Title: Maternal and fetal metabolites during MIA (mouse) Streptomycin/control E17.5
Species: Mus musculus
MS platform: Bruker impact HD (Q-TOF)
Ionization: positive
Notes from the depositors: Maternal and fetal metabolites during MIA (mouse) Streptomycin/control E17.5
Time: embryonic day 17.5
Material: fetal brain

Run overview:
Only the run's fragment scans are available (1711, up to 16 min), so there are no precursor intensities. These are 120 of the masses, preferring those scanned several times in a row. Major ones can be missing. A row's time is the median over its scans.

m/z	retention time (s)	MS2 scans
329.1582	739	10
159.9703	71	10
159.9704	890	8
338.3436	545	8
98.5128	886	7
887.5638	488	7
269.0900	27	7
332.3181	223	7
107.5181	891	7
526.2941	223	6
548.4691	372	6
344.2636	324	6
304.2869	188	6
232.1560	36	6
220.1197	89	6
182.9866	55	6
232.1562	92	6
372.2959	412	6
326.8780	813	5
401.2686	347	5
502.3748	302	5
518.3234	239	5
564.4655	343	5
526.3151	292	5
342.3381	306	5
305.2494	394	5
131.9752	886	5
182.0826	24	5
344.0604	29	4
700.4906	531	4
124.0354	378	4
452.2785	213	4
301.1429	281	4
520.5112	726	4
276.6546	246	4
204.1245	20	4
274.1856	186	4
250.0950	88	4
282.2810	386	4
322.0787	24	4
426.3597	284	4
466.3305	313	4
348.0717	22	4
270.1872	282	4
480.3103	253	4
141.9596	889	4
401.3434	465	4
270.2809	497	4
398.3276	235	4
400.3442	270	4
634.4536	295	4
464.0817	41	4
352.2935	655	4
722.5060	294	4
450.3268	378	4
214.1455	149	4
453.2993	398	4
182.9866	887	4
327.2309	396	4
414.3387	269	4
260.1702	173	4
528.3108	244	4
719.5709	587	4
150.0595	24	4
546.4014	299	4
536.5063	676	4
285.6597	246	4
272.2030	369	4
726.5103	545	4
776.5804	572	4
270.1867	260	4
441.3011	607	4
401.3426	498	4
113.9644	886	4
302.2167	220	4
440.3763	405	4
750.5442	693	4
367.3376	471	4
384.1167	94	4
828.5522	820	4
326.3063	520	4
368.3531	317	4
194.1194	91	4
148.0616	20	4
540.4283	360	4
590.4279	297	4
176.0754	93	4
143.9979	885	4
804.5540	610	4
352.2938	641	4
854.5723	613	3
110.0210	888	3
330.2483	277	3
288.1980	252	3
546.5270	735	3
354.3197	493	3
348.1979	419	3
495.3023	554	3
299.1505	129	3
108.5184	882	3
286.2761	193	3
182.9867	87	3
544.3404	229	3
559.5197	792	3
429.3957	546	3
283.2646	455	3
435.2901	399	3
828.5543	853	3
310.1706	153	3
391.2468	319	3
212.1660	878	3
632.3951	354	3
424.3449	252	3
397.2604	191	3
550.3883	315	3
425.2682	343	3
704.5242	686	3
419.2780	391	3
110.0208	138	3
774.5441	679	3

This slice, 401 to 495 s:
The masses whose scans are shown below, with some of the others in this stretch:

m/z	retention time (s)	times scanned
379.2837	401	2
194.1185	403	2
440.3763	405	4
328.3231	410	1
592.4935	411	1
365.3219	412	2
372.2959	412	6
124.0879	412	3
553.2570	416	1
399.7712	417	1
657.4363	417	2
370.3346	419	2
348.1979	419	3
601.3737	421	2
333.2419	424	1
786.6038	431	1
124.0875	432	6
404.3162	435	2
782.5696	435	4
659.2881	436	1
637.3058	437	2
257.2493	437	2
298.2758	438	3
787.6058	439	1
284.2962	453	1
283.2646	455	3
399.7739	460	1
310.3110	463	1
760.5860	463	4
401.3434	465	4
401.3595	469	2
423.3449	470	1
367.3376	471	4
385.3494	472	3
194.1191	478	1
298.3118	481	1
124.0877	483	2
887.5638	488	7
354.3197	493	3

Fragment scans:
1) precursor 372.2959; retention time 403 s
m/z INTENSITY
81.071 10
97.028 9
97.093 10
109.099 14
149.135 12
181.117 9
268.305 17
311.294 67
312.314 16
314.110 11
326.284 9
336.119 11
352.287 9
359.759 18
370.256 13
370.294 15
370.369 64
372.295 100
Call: Small ions: 149.135 C11H17+, 81.071 C6H9+.

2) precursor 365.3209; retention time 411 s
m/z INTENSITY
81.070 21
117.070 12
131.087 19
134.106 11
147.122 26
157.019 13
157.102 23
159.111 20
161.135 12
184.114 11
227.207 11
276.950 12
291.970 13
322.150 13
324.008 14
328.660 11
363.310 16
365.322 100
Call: Small ions: 131.087 C10H11+, 117.070 C9H9+, 81.070 C6H9+.

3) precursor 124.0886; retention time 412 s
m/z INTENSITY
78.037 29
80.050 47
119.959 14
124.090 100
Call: Composition C6H10N3+; not identified further. Confidence 0.95.
Annotated peaks: 80.050 = C5H6N+ (loss of CH4N2)

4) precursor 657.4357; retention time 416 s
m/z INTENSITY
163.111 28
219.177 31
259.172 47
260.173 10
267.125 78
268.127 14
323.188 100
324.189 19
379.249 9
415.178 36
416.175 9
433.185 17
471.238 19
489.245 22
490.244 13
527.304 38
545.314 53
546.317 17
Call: [M+H]+ of C39H60O8; a weak lead is CC(C)(C)c1cc(CCC(=O)OCC(CO)(CO)COC(=O)CCc2cc(C(C)(C)C)c(O)c(C(C)(C)C)c2)cc(C(C)(C)C)c1O or something close to it. Confidence 0.52.
Annotated peaks: 545.314 = C31H45O8+ (loss of C8H16) | 527.304 = C31H43O7+ (loss of C8H18O) | 471.238 = C27H35O7+ (loss of C12H26O) | 433.185 = C23H29O8+ | 415.178 = C23H27O7+ | 379.249 = C22H35O5+ | 323.188 = C18H27O5+ | 267.125 = C14H19O5+ | 259.172 = C17H23O2+ | 219.177 = C15H23O+ | 163.111 = C11H15O+
Chance of each structure for C39H60O8 [M+H]+: 0.35 CC(C)(C)c1cc(CCC(=O)OCC(CO)(CO)COC(=O)CCc2cc(C(C)(C)C)c(O)c(C(C)(C)C)c2)cc(C(C)(C)C)c1O | 0.04 CC(C)(C)c1cc(CCC(=O)OCC(C)(COC(=O)CCc2cc(C(C)(C)C)c(O)c(C(C)(C)C)c2)C(O)O)cc(C(C)(C)C)c1O | 0.61 something else

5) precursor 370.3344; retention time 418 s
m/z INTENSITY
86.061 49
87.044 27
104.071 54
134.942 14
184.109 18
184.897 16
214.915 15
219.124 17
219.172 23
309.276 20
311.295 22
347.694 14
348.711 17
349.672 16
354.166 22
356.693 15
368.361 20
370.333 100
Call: Tentative composition C22H44NO3+.

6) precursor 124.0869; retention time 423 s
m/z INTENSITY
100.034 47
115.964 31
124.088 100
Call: Tentative composition C6H10N3+. This scan alone may not settle the call.

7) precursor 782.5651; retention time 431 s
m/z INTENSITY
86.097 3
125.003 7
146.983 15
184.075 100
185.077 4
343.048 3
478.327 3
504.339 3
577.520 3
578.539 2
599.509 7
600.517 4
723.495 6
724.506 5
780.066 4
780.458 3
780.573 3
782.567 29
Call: Ion C44H81NO8P+, likely [M+H]+ of C44H80NO8P; structure open. Confidence 0.71. Class: Glycerophospholipids. This scan alone may not settle the call.
Annotated peaks: 782.567 = C44H81NO8P+ precursor | 723.495 = C41H72O8P+ (loss of C3H9N) | 599.509 = C39H67O4+ (loss of C5H14NO4P) | 184.075 = C5H15NO4P+

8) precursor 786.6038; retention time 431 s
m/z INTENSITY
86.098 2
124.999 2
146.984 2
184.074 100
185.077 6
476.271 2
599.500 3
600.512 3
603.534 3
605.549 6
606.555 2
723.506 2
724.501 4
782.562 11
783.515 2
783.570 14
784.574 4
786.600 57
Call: Composition C44H85NO8P+; not identified further. Confidence 1.00. Class: Glycerophospholipids.
Annotated peaks: 786.600 = C44H85NO8P+ precursor | 184.074 = C5H15NO4P+

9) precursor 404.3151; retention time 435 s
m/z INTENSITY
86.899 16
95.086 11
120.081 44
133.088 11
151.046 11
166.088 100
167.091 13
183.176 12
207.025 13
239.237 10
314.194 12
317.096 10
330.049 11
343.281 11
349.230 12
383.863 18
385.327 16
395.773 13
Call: [M+H]+ of C25H41NO3; a weak lead is Phe-C16:0, CCCCCCCCCCCCCCCC(=O)NC(Cc1ccccc1)C(=O)O or something close to it. Confidence 0.65. Class: Carboxylic acids and derivatives.
Annotated peaks: 239.237 = C16H31O+ (loss of C9H11NO2) | 183.176 = C12H23O+ | 166.088 = C9H12NO2+ | 120.081 = C8H10N+ | 95.086 = C7H11+
Chance of each structure for C25H41NO3 [M+H]+: 0.43 Phe-C16:0, CCCCCCCCCCCCCCCC(=O)NC(Cc1ccccc1)C(=O)O | 0.57 something else

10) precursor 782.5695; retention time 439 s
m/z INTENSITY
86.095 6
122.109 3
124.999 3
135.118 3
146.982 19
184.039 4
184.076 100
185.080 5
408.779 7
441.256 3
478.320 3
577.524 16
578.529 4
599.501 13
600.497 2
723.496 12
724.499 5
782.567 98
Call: Composition C42H82NNaO8P+; not identified further. Confidence 0.97. Class: Glycerophospholipids.
Annotated peaks: 782.567 = C42H82NNaO8P+ precursor | 723.496 = C39H73NaO8P+ (loss of C3H9N) | 146.982 = C2H5NaO4P+

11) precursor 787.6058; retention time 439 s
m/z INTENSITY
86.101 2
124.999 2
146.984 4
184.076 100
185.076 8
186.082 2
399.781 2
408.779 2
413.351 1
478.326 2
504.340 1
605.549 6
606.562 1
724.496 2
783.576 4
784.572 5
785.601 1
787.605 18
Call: Composition C44H85NO8P+; not identified further. The selected precursor is its M+1 isotope peak. Confidence 0.91.

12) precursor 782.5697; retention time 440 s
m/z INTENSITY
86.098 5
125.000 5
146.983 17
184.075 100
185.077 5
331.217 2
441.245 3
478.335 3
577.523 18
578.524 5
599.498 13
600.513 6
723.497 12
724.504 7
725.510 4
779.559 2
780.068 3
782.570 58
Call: Composition C42H82NNaO8P+; not identified further. Confidence 0.97. Class: Glycerophospholipids.
Annotated peaks: 782.570 = C42H82NNaO8P+ precursor | 723.497 = C39H73NaO8P+ (loss of C3H9N) | 146.983 = C2H5NaO4P+ | 86.098 = C5H12N+

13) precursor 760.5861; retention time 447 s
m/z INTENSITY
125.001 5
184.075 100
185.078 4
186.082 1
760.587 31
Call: Ion C42H83NO8P+, likely [M+H]+ of C42H82NO8P; structure open. Confidence 0.98. Class: Glycerophospholipids.
Annotated peaks: 760.587 = C42H83NO8P+ precursor | 125.001 = C2H6O4P+

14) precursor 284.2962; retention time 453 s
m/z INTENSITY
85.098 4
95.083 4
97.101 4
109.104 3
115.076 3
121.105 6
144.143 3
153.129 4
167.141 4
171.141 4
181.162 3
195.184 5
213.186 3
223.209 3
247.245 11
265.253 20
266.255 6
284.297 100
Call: Tentative composition C18H38NO+.

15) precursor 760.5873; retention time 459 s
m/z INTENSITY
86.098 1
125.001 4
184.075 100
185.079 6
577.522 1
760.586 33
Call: PC 34:1, C42H82NO8P, [M+H]+; phosphatidylcholine by its class-specific fragments.
Annotated peaks: 760.586 = C42H83NO8P+ precursor | 184.075 = C5H15NO4P+

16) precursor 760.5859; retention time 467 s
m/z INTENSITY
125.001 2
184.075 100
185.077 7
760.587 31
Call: Ion C42H83NO8P+, likely [M+H]+ of C42H82NO8P; structure open. Confidence 0.96. Class: Glycerophospholipids.
Annotated peaks: 760.587 = C42H83NO8P+ precursor | 184.075 = C5H15NO4P+

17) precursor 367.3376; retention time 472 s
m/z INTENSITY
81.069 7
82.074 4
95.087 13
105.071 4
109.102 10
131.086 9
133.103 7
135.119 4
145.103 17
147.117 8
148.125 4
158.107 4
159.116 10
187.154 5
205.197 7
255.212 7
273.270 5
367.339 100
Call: Composition C27H43+; not identified further. Confidence 0.97. Class: Steroids and steroid derivatives.
Annotated peaks: 367.339 = C27H43+ precursor | 255.212 = C19H27+ (loss of C8H16) | 205.197 = C15H25+ (loss of C12H18) | 159.116 = C12H15+ | 147.117 = C11H15+ | 145.103 = C11H13+ | 135.119 = C10H15+ | 131.086 = C10H11+ | 109.102 = C8H13+ | 105.071 = C8H9+ | 95.087 = C7H11+

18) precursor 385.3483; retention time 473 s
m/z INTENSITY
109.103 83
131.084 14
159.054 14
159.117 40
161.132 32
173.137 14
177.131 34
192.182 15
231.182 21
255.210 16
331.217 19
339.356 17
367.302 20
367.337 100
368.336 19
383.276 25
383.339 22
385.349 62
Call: Composition C27H45O+; not identified further. Much of the strong signal is not assigned to this ion.

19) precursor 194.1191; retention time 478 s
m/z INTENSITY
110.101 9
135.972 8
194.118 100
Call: Tentative composition C11H16NO2+. This scan alone may not settle the call.

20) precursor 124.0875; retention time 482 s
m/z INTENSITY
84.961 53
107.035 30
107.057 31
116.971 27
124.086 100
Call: Tentative composition C6H10N3+. This scan alone may not settle the call.

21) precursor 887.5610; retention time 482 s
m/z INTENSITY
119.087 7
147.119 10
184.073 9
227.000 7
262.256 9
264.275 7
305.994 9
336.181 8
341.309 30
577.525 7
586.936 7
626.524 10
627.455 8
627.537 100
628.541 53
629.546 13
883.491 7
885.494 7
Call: A weak lead: PI 38:4, C47H83O13P, [M+H]+. Confidence 0.58.
Annotated peaks: 627.537 = C41H71O4+ | 627.455 = C35H63O9+ | 577.525 = C37H69O4+ | 341.309 = C21H41O3+ | 147.119 = C11H15+ | 119.087 = C9H11+

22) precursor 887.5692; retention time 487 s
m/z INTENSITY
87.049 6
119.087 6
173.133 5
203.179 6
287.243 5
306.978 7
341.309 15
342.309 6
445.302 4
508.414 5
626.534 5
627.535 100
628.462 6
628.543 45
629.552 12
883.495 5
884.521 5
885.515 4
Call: Ion C47H84O13P+, likely [M+H]+ of C47H83O13P; structure open. Confidence 0.91. Class: Glycerophospholipids.
Annotated peaks: 629.552 = C41H73O4+ | 341.309 = C21H41O3+ | 203.179 = C15H23+ | 173.133 = C13H17+ | 119.087 = C9H11+

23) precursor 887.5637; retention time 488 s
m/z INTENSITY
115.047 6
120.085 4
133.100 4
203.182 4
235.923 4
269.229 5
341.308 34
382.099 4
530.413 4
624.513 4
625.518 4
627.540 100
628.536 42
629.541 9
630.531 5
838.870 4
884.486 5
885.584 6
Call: Ion C47H84O13P+, likely [M+H]+ of C47H83O13P; structure open. Confidence 0.94. Class: Glycerophospholipids.
Annotated peaks: 627.540 = C41H71O4+ | 341.308 = C21H41O3+ | 269.229 = C20H29+

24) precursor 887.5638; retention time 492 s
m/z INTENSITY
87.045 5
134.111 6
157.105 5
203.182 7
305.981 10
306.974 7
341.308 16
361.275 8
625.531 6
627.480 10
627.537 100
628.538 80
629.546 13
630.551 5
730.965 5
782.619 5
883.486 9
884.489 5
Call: Likely the lipid PI 38:4 (C47H83O13P, [M+H]+). Confidence 0.80.
Annotated peaks: 627.537 = C41H71O4+ | 627.480 = C36H68O6P+ | 625.531 = C38H74O4P+ | 361.275 = C23H37O3+ | 341.308 = C21H41O3+ | 203.182 = C15H23+ | 87.045 = C4H7O2+

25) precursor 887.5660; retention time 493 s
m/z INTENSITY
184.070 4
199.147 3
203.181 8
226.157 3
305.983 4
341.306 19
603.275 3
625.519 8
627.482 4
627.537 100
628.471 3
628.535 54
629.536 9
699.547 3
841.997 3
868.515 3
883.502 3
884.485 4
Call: Ion C47H84O13P+, likely [M+H]+ of C47H83O13P; structure open. Confidence 0.92. Class: Glycerophospholipids.
Annotated peaks: 627.537 = C41H71O4+ | 341.306 = C21H41O3+ | 203.181 = C15H23+

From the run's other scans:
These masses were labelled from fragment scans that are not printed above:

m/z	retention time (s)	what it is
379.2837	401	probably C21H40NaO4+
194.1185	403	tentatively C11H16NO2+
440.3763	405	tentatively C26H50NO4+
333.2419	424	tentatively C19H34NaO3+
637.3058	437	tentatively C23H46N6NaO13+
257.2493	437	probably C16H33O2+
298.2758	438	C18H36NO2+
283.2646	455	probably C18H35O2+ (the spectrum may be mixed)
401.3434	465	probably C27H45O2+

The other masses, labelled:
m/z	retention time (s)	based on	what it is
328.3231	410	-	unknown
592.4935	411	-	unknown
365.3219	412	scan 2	unknown
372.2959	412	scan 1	unknown
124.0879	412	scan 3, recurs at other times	C6H10N3+ (perhaps background, or a peak's tail)
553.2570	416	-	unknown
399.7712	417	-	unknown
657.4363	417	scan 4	tentatively CC(C)(C)c1cc(CCC(=O)OCC(CO)(CO)COC(=O)CCc2cc(C(C)(C)C)c(O)c(C(C)(C)C)c2)cc(C(C)(C)C)c1O or an isomer, C39H60O8 [M+H]+, usually a lab contaminant
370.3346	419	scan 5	tentatively C22H44NO3+
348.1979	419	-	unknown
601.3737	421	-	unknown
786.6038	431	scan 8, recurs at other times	C44H85NO8P+ (perhaps background, or a peak's tail)
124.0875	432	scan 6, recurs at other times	tentatively C6H10N3+ (perhaps background, or a peak's tail)
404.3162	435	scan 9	tentatively Phe-C16:0 or an isomer, C25H41NO3 [M+H]+
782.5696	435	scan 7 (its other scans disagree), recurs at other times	probably C44H80NO8P [M+H]+ (perhaps background, or a peak's tail)
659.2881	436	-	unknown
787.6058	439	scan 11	perhaps an isotope peak of C44H85NO8P+
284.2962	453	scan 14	tentatively C18H38NO+
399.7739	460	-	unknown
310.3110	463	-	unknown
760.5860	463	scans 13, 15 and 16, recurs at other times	PC 34:1, C42H82NO8P [M+H]+ (perhaps background, or a peak's tail)
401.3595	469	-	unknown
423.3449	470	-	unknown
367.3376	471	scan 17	C27H43+
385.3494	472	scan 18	probably C27H45O+ (the spectrum may be mixed)
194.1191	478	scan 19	tentatively C11H16NO2+
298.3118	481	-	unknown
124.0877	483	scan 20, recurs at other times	tentatively C6H10N3+ (perhaps background, or a peak's tail)
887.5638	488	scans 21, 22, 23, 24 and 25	likely PI 38:4, C47H83O13P [M+H]+
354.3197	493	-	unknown